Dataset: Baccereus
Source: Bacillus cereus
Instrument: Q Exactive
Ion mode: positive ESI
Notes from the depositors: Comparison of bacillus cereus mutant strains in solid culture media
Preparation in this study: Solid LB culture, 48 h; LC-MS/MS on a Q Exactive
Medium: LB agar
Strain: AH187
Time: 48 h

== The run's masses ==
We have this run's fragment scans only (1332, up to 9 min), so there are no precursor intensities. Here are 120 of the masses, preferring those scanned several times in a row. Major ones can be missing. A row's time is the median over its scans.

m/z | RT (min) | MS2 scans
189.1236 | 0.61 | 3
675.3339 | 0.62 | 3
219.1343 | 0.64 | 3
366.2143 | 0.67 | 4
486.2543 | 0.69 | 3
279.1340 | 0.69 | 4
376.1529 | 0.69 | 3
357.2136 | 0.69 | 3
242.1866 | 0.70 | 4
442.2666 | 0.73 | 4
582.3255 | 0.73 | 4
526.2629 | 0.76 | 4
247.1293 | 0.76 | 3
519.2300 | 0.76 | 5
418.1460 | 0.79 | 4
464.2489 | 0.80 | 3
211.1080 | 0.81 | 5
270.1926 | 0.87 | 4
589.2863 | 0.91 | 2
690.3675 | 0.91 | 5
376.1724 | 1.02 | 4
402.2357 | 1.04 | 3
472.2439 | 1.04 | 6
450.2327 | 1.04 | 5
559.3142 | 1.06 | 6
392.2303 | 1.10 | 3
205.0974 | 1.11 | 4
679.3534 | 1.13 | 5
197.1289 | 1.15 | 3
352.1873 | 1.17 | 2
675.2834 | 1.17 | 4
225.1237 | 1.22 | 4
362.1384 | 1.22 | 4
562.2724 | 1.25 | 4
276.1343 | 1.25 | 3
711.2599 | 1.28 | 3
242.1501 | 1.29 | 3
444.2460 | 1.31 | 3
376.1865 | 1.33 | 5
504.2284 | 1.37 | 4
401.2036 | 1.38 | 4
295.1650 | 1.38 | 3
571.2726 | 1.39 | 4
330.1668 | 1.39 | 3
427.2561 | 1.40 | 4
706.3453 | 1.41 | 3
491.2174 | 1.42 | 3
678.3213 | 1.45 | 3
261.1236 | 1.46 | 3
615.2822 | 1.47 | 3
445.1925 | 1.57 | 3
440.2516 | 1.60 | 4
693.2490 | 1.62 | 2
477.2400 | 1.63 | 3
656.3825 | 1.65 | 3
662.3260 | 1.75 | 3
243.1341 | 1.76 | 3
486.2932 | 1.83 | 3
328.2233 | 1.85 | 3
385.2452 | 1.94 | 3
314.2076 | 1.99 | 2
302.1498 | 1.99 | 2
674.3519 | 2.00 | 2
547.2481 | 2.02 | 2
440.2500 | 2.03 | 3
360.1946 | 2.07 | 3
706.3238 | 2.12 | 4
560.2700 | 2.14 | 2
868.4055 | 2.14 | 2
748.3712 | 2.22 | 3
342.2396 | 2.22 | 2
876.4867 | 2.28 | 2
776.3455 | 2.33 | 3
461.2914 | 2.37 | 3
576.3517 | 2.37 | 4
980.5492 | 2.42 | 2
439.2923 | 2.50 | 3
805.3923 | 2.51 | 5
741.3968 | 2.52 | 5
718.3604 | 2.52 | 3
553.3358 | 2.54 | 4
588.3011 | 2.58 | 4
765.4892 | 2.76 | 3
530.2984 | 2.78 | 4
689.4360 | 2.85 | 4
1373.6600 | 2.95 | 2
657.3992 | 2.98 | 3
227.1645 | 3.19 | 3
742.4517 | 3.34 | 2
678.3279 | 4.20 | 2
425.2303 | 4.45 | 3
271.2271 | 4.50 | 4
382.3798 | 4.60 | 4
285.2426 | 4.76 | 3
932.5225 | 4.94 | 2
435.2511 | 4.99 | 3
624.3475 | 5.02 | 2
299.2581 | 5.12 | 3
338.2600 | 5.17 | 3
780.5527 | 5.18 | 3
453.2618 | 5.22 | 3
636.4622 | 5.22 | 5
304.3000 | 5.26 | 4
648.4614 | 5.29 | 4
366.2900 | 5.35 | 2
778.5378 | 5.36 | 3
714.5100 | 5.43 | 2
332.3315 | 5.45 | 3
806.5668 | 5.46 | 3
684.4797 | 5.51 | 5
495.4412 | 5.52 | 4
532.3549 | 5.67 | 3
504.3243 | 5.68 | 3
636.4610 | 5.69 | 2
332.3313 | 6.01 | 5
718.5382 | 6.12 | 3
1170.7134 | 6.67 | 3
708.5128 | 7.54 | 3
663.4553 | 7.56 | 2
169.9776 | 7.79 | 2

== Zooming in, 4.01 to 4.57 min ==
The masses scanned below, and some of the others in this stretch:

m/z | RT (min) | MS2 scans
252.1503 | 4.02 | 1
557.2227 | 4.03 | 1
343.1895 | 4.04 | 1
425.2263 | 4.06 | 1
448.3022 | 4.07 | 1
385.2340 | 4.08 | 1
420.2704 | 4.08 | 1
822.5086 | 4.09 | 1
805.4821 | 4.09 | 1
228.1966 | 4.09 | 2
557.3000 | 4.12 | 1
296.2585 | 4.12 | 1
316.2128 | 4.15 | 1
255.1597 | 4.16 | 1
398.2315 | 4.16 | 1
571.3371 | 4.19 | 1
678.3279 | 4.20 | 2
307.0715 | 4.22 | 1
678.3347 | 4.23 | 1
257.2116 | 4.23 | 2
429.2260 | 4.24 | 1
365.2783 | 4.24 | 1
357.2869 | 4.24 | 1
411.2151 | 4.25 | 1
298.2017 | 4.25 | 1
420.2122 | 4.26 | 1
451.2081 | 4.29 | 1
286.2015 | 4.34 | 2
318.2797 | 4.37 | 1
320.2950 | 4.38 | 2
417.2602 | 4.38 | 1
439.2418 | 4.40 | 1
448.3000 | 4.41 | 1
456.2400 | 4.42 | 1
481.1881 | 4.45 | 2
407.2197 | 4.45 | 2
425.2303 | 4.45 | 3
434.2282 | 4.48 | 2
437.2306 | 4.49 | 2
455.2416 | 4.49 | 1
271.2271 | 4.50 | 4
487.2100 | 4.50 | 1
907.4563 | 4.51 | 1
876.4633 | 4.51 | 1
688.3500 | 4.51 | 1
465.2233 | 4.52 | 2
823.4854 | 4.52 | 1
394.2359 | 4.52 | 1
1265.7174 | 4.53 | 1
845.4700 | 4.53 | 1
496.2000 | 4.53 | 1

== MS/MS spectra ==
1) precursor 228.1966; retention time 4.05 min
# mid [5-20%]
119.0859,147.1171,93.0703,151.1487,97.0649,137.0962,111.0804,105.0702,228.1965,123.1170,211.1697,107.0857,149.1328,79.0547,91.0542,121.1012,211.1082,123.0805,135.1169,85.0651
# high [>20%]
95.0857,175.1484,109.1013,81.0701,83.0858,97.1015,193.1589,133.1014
The ion is C13H26NO2+. Likely class: Fatty Acyls.
Fragment ions:
- 79.0547: C6H7+
- 81.0701: C6H9+
- 83.0858: C6H11+
- 85.0651: C5H9O+
- 91.0542: C7H7+
- 93.0703: C7H9+
- 95.0857: C7H11+
- 97.0649: C6H9O+
- 97.1015: C7H13+
- 105.0702: C8H9+
- 107.0857: C8H11+
- 109.1013: C8H13+
- 111.0804: C7H11O+
- 119.0859: C9H11+
- 121.1012: C9H13+
- 123.0805: C8H11O+
- 123.1170: C9H15+
- 133.1014: C10H13+
- 135.1169: C10H15+
- 147.1171: C11H15+
- 149.1328: C11H17+
- 151.1487: C11H19+
- 175.1484: C13H19+
- 193.1589: C13H21O+
- 211.1697: C13H23O2+
- 228.1965: C13H26NO2+ (precursor)

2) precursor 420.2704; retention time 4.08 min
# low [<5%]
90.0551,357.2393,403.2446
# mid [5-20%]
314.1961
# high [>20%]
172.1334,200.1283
Tentative composition C19H38N3O7+.
Fragment ions:
- 172.1334: C9H18NO2+
- 200.1283: C10H18NO3+
- 314.1961: C16H28NO5+

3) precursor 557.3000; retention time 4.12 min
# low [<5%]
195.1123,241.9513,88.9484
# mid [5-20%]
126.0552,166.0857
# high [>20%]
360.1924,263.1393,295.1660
C29H41N4O7+; most likely C29H40N4O7 as [M+H]+. No structure assigned.
Fragment ions:
- 126.0552: C6H8NO2+
- 166.0857: C9H12NO2+
- 195.1123: C10H15N2O2+
- 263.1393: C14H19N2O3+
- 295.1660: C15H23N2O4+
- 360.1924: C19H26N3O4+

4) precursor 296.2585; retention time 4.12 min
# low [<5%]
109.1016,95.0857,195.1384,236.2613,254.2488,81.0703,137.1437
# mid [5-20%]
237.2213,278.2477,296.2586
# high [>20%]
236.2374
The ion is C18H34NO2+.
Fragment ions:
- 236.2374: C16H30N+
- 237.2213: C16H29O+
- 278.2477: C18H32NO+
- 296.2586: C18H34NO2+ (precursor)

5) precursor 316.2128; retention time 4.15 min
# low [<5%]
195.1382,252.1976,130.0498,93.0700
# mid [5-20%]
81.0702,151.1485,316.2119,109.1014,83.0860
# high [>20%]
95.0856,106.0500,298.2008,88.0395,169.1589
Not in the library, but it fragments like Ser-C11:0 (CCCCCCCCCCC(=O)NC(CO)C(=O)O) offset by +42.0106 = +C2H2O. Ion C16H30NO5+, neutral C16H29NO5. The scaffold is a hypothesis.
Fragment ions:
- 81.0702: C6H9+
- 88.0395: C3H6NO2+
- 95.0856: C7H11+
- 106.0500: C3H8NO3+
- 109.1014: C8H13+
- 130.0498: C5H8NO3+
- 169.1589: C11H21O+
- 298.2008: C16H28NO4+
- 316.2119: C16H30NO5+ (precursor)

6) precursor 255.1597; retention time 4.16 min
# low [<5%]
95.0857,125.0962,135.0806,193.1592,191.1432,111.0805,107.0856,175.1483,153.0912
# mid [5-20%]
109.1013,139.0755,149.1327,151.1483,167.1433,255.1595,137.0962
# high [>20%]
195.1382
The ion is C14H23O4+.
Fragment ions:
- 95.0857: C7H11+
- 109.1013: C8H13+
- 137.0962: C9H13O+
- 139.0755: C8H11O2+
- 149.1327: C11H17+
- 151.1483: C11H19+
- 167.1433: C11H19O+
- 195.1382: C12H19O2+
- 255.1595: C14H23O4+ (precursor)

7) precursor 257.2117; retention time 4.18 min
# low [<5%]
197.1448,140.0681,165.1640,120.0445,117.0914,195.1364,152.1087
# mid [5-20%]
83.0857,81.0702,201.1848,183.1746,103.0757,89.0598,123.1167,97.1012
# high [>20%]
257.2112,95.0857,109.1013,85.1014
The ion is C15H29O3+. Likely class: Glycerolipids.
Fragment ions:
- 81.0702: C6H9+
- 83.0857: C6H11+
- 85.1014: C6H13+
- 95.0857: C7H11+
- 97.1012: C7H13+
- 103.0757: C5H11O2+
- 109.1013: C8H13+
- 117.0914: C6H13O2+
- 123.1167: C9H15+
- 165.1640: C12H21+
- 183.1746: C12H23O+
- 201.1848: C12H25O2+
- 257.2112: C15H29O3+ (precursor)

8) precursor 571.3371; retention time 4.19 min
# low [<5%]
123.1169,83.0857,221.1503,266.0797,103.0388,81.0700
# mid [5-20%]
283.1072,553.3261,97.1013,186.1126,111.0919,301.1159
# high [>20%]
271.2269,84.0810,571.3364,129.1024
Low-mass fragments fit 129.1024 C6H13N2O+, 111.0919 C6H11N2+, 97.1013 C7H13+, 84.0810 C5H10N+. Ranked ion formulas (unconfirmed): C32H47N2O7+, score 0.23.

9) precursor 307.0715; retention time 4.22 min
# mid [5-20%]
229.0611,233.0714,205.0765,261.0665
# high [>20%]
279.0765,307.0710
C17H11N2O4+; most likely C17H10N2O4 as [M+H]+. No structure assigned.
Possible structures for C17H10N2O4 [M+H]+ (probability):
- O=C(O)c1cc2c([nH]c3ccccc32)c(C(=O)c2ccco2)n1 (in silico), p=0.11
- 1-cyano-4-hydroxy-7-phenoxyisoquinoline-3-carboxylic acid, N#Cc1nc(C(=O)O)c(O)c2ccc(Oc3ccccc3)cc12, p=0.06
- O=C(O)c1cc(=O)c2ccc3c(ccc4c(=O)cc[nH]c43)c2[nH]1, p=0.05
- none of these, p=0.78
Fragment ions:
- 205.0765: C14H9N2+
- 233.0714: C15H9N2O+
- 261.0665: C16H9N2O2+
- 279.0765: C16H11N2O3+
- 307.0710: C17H11N2O4+ (precursor)

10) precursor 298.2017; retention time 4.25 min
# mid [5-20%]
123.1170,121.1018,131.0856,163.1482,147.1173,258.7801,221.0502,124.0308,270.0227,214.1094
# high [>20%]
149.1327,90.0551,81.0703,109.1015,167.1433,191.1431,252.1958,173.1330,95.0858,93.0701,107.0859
The ion is C16H28NO4+. Likely class: Carboxylic acids and derivatives.
Fragment ions:
- 81.0703: C6H9+
- 90.0551: C3H8NO2+
- 93.0701: C7H9+
- 95.0858: C7H11+
- 107.0859: C8H11+
- 109.1015: C8H13+
- 121.1018: C9H13+
- 123.1170: C9H15+
- 131.0856: C10H11+
- 147.1173: C11H15+
- 149.1327: C11H17+
- 163.1482: C12H19+
- 167.1433: C11H19O+
- 173.1330: C13H17+
- 191.1431: C13H19O+
- 252.1958: C15H26NO2+

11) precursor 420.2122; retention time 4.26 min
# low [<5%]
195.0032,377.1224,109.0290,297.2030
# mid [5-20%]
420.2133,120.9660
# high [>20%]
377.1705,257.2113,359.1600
[M+Na]+ of LPE 12:0, C17H36NO7P.
Fragment ions:
- 195.0032: C3H9NaO6P+
- 257.2113: C15H29O3+
- 359.1600: C15H29NaO6P+
- 377.1705: C15H31NaO7P+
- 420.2133: C17H36NNaO7P+ (precursor)

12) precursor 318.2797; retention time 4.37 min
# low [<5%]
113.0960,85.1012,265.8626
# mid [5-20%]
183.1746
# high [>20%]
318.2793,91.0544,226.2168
The ion is C21H36NO+. Likely class: Benzene and substituted derivatives.
Fragment ions:
- 85.1012: C6H13+
- 91.0544: C7H7+
- 113.0960: C7H13O+
- 183.1746: C12H23O+
- 226.2168: C14H28NO+
- 318.2793: C21H36NO+ (precursor)

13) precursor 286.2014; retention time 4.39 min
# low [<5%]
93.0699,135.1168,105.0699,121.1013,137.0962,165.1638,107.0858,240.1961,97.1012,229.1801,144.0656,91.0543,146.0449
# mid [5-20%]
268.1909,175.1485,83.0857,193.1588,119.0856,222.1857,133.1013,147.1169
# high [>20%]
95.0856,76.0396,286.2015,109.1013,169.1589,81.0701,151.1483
The ion is C15H28NO4+. Likely class: Carboxylic acids and derivatives.
Fragment ions:
- 76.0396: C2H6NO2+
- 81.0701: C6H9+
- 83.0857: C6H11+
- 93.0699: C7H9+
- 95.0856: C7H11+
- 105.0699: C8H9+
- 109.1013: C8H13+
- 119.0856: C9H11+
- 133.1013: C10H13+
- 135.1168: C10H15+
- 147.1169: C11H15+
- 151.1483: C11H19+
- 169.1589: C11H21O+
- 175.1485: C13H19+
- 193.1588: C13H21O+
- 222.1857: C14H24NO+
- 268.1909: C15H26NO3+
- 286.2015: C15H28NO4+ (precursor)

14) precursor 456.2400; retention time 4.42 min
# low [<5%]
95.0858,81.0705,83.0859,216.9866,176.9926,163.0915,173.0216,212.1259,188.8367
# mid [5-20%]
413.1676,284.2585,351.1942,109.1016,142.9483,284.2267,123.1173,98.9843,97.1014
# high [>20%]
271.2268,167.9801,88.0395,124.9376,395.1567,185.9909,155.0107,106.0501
Low-mass fragments fit 123.1173 C9H15+, 109.1016 C8H13+, 106.0501 C3H8NO3+, 97.1014 C7H13+, 88.0395 C3H6NO2+.

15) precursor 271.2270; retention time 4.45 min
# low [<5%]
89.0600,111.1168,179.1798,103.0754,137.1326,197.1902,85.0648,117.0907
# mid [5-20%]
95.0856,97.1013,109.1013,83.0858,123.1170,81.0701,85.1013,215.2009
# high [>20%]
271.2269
The ion is C16H31O3+.
Fragment ions:
- 81.0701: C6H9+
- 83.0858: C6H11+
- 85.1013: C6H13+
- 95.0856: C7H11+
- 97.1013: C7H13+
- 103.0754: C5H11O2+
- 109.1013: C8H13+
- 111.1168: C8H15+
- 123.1170: C9H15+
- 137.1326: C10H17+
- 179.1798: C13H23+
- 197.1902: C13H25O+
- 215.2009: C13H27O2+
- 271.2269: C16H31O3+ (precursor)

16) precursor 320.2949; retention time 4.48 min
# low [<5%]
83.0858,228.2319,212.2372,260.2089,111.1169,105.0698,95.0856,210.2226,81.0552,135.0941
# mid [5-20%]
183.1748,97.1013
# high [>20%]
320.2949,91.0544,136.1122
C21H38NO+; most likely C21H38NO as [M]+. No structure assigned. Likely class: Benzene and substituted derivatives.
Fragment ions:
- 83.0858: C6H11+
- 91.0544: C7H7+
- 97.1013: C7H13+
- 105.0698: C8H9+
- 111.1169: C8H15+
- 136.1122: C9H14N+
- 183.1748: C12H23O+
- 212.2372: C14H30N+
- 228.2319: C14H30NO+
- 320.2949: C21H38NO+ (precursor)

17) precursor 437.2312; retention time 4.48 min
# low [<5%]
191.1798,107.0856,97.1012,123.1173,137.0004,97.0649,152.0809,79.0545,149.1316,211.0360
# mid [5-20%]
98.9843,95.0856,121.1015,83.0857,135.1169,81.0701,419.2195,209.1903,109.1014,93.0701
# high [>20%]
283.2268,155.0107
Tentative composition C20H38O8P+.
Fragment ions:
- 81.0701: C6H9+
- 83.0857: C6H11+
- 93.0701: C7H9+
- 95.0856: C7H11+
- 98.9843: H4O4P+
- 109.1014: C8H13+
- 121.1015: C9H13+
- 135.1169: C10H15+
- 155.0107: C3H8O5P+
- 191.1798: C14H23+
- 209.1903: C14H25O+
- 283.2268: C17H31O3+
- 419.2195: C20H36O7P+

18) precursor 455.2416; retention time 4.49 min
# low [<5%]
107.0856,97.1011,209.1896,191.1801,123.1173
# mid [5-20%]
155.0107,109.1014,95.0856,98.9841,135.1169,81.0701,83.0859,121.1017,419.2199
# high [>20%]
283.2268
[M+H]+ of LPG 14:1, C20H39O9P.
Fragment ions:
- 81.0701: C6H9+
- 83.0859: C6H11+
- 95.0856: C7H11+
- 97.1011: C7H13+
- 98.9841: H4O4P+
- 107.0856: C8H11+
- 109.1014: C8H13+
- 121.1017: C9H13+
- 135.1169: C10H15+
- 155.0107: C3H8O5P+
- 283.2268: C17H31O3+
- 419.2199: C20H36O7P+

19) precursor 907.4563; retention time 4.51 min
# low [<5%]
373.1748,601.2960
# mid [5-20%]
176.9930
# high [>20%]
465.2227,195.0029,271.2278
A weak lead: LPG 13:0, C19H39O9P, [2M+Na]+. This ion alone may not settle the call.
Fragment ions:
- 176.9930: C3H7NaO5P+
- 195.0029: C3H9NaO6P+
- 271.2278: C16H31O3+
- 373.1748: C16H31NaO6P+

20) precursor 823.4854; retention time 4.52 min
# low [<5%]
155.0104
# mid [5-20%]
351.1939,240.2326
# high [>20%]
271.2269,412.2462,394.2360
The ion is C36H77N2O14P2+. Likely class: Glycerophospholipids.
Fragment ions:
- 155.0104: C3H8O5P+
- 240.2326: C15H30NO+
- 271.2269: C16H31O3+
- 351.1939: C16H32O6P+
- 394.2360: C18H37NO6P+
- 412.2462: C18H39NO7P+

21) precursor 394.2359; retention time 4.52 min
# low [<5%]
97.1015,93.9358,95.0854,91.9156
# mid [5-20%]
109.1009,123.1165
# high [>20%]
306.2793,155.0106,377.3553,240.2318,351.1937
Low-mass fragments fit 123.1165 C9H15+, 109.1009 C8H13+.

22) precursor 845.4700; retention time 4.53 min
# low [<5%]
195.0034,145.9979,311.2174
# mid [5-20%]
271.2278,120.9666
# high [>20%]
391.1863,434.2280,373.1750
A weak lead: LPE 13:0, C18H38NO7P, [2M+Na]+. This ion alone may not settle the call.
Fragment ions:
- 434.2280: C18H38NNaO7P+

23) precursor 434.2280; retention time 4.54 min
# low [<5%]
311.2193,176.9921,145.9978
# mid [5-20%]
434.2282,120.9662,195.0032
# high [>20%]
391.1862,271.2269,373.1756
Appears at about the same time as scan 22, and together they fit one molecule, C18H38NO7P, as [2M+Na]+ there and [M+Na]+ here. That would make the ion C18H38NNaO7P+.
Fragment ions:
- 195.0032: C3H9NaO6P+
- 271.2269: C16H31O3+
- 373.1756: C16H31NaO6P+
- 391.1862: C16H33NaO7P+
- 434.2282: C18H38NNaO7P+ (precursor)

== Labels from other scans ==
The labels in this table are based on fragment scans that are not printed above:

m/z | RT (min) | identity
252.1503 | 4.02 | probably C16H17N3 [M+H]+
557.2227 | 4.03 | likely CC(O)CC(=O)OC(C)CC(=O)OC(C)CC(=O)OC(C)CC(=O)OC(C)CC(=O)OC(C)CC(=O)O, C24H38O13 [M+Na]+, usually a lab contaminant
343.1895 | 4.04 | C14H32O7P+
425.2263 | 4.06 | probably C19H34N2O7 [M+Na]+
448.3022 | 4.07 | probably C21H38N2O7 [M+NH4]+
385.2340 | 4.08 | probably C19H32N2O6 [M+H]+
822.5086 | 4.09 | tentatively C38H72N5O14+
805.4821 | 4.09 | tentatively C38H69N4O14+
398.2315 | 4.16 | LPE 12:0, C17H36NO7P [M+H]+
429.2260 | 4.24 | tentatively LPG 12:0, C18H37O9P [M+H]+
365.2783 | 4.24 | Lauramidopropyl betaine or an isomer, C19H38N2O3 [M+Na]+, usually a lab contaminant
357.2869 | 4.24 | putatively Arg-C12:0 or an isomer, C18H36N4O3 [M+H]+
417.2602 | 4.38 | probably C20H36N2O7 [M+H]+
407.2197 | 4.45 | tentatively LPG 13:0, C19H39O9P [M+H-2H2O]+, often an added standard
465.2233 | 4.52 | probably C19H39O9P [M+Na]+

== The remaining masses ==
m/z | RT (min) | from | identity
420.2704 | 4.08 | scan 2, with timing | probably [M+NH4]+ of the molecule that gives 425.2263 (C19H34N2O7)
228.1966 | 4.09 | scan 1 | C13H26NO2+
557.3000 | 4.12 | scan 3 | probably C29H40N4O7 [M+H]+
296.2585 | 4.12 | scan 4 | C18H34NO2+
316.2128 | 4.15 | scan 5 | C16H30NO5+
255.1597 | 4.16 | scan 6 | C14H23O4+
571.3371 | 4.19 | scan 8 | not assigned
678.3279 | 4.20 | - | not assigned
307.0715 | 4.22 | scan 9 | probably C17H10N2O4 [M+H]+
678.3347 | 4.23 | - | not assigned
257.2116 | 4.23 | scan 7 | C15H29O3+
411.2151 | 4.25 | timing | probably [M+H-H2O]+ of the molecule that gives 429.2260 (tentatively LPG 12:0)
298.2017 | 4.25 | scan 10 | C16H28NO4+
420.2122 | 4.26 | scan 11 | LPE 12:0, C17H36NO7P [M+Na]+, often an added standard
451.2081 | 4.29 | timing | probably [M+Na]+ of the molecule that gives 429.2260 (tentatively LPG 12:0)
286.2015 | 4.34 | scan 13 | C15H28NO4+
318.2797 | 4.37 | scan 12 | C21H36NO+
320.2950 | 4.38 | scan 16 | probably C21H38NO [M]+
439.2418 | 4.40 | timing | probably [M+Na]+ of the molecule that gives 417.2602 (C20H36N2O7)
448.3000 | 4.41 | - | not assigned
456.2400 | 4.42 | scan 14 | not assigned
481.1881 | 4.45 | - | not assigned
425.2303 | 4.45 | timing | probably [M+H-H2O]+ of the molecule that gives 407.2197 (tentatively LPG 13:0), often an added standard
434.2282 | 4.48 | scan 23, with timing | probably [M+Na]+ of the molecule that gives 845.4700 (tentatively LPE 13:0)
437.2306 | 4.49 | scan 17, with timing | probably [M+H-H2O]+ of the molecule that gives 455.2416 (LPG 14:1)
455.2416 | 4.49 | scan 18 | LPG 14:1, C20H39O9P [M+H]+
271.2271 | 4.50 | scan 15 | C16H31O3+
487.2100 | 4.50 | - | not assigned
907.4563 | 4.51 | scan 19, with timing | probably [2M+Na]+ of the molecule that gives 407.2197 (tentatively LPG 13:0), often an added standard
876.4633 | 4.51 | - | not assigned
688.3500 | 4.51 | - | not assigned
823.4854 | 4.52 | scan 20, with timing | probably [2M+H]+ of the molecule that gives 845.4700 (tentatively LPE 13:0)
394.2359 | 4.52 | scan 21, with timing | probably [M+H-H2O]+ of the molecule that gives 845.4700 (tentatively LPE 13:0)
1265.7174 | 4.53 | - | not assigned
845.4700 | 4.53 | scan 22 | tentatively LPE 13:0, C18H38NO7P [2M+Na]+
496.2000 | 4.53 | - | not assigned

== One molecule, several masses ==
- At 4.06 min, 2 masses probably come from one molecule, C19H34N2O7: 425.2263 [M+Na]+ and 420.2704 [M+NH4]+.
- At 4.24 min, 3 masses probably come from one molecule, tentatively LPG 12:0 (C18H37O9P): 429.2260 [M+H]+, 451.2081 [M+Na]+ and 411.2151 [M+H-H2O]+.
- At 4.38 min, 2 masses probably come from one molecule, C20H36N2O7: 417.2602 [M+H]+ and 439.2418 [M+Na]+.
- At 4.45 min, 3 masses probably come from one molecule, tentatively LPG 13:0 (C19H39O9P), often an added standard: 407.2197 [M+H-2H2O]+, 425.2303 [M+H-H2O]+ and 907.4563 [2M+Na]+.
- At 4.49 min, 2 masses probably come from one molecule, LPG 14:1 (C20H39O9P): 455.2416 [M+H]+ and 437.2306 [M+H-H2O]+.
- At 4.53 min, 4 masses probably come from one molecule, tentatively LPE 13:0 (C18H38NO7P): 845.4700 [2M+Na]+, 434.2282 [M+Na]+, 394.2359 [M+H-H2O]+ and 823.4854 [2M+H]+.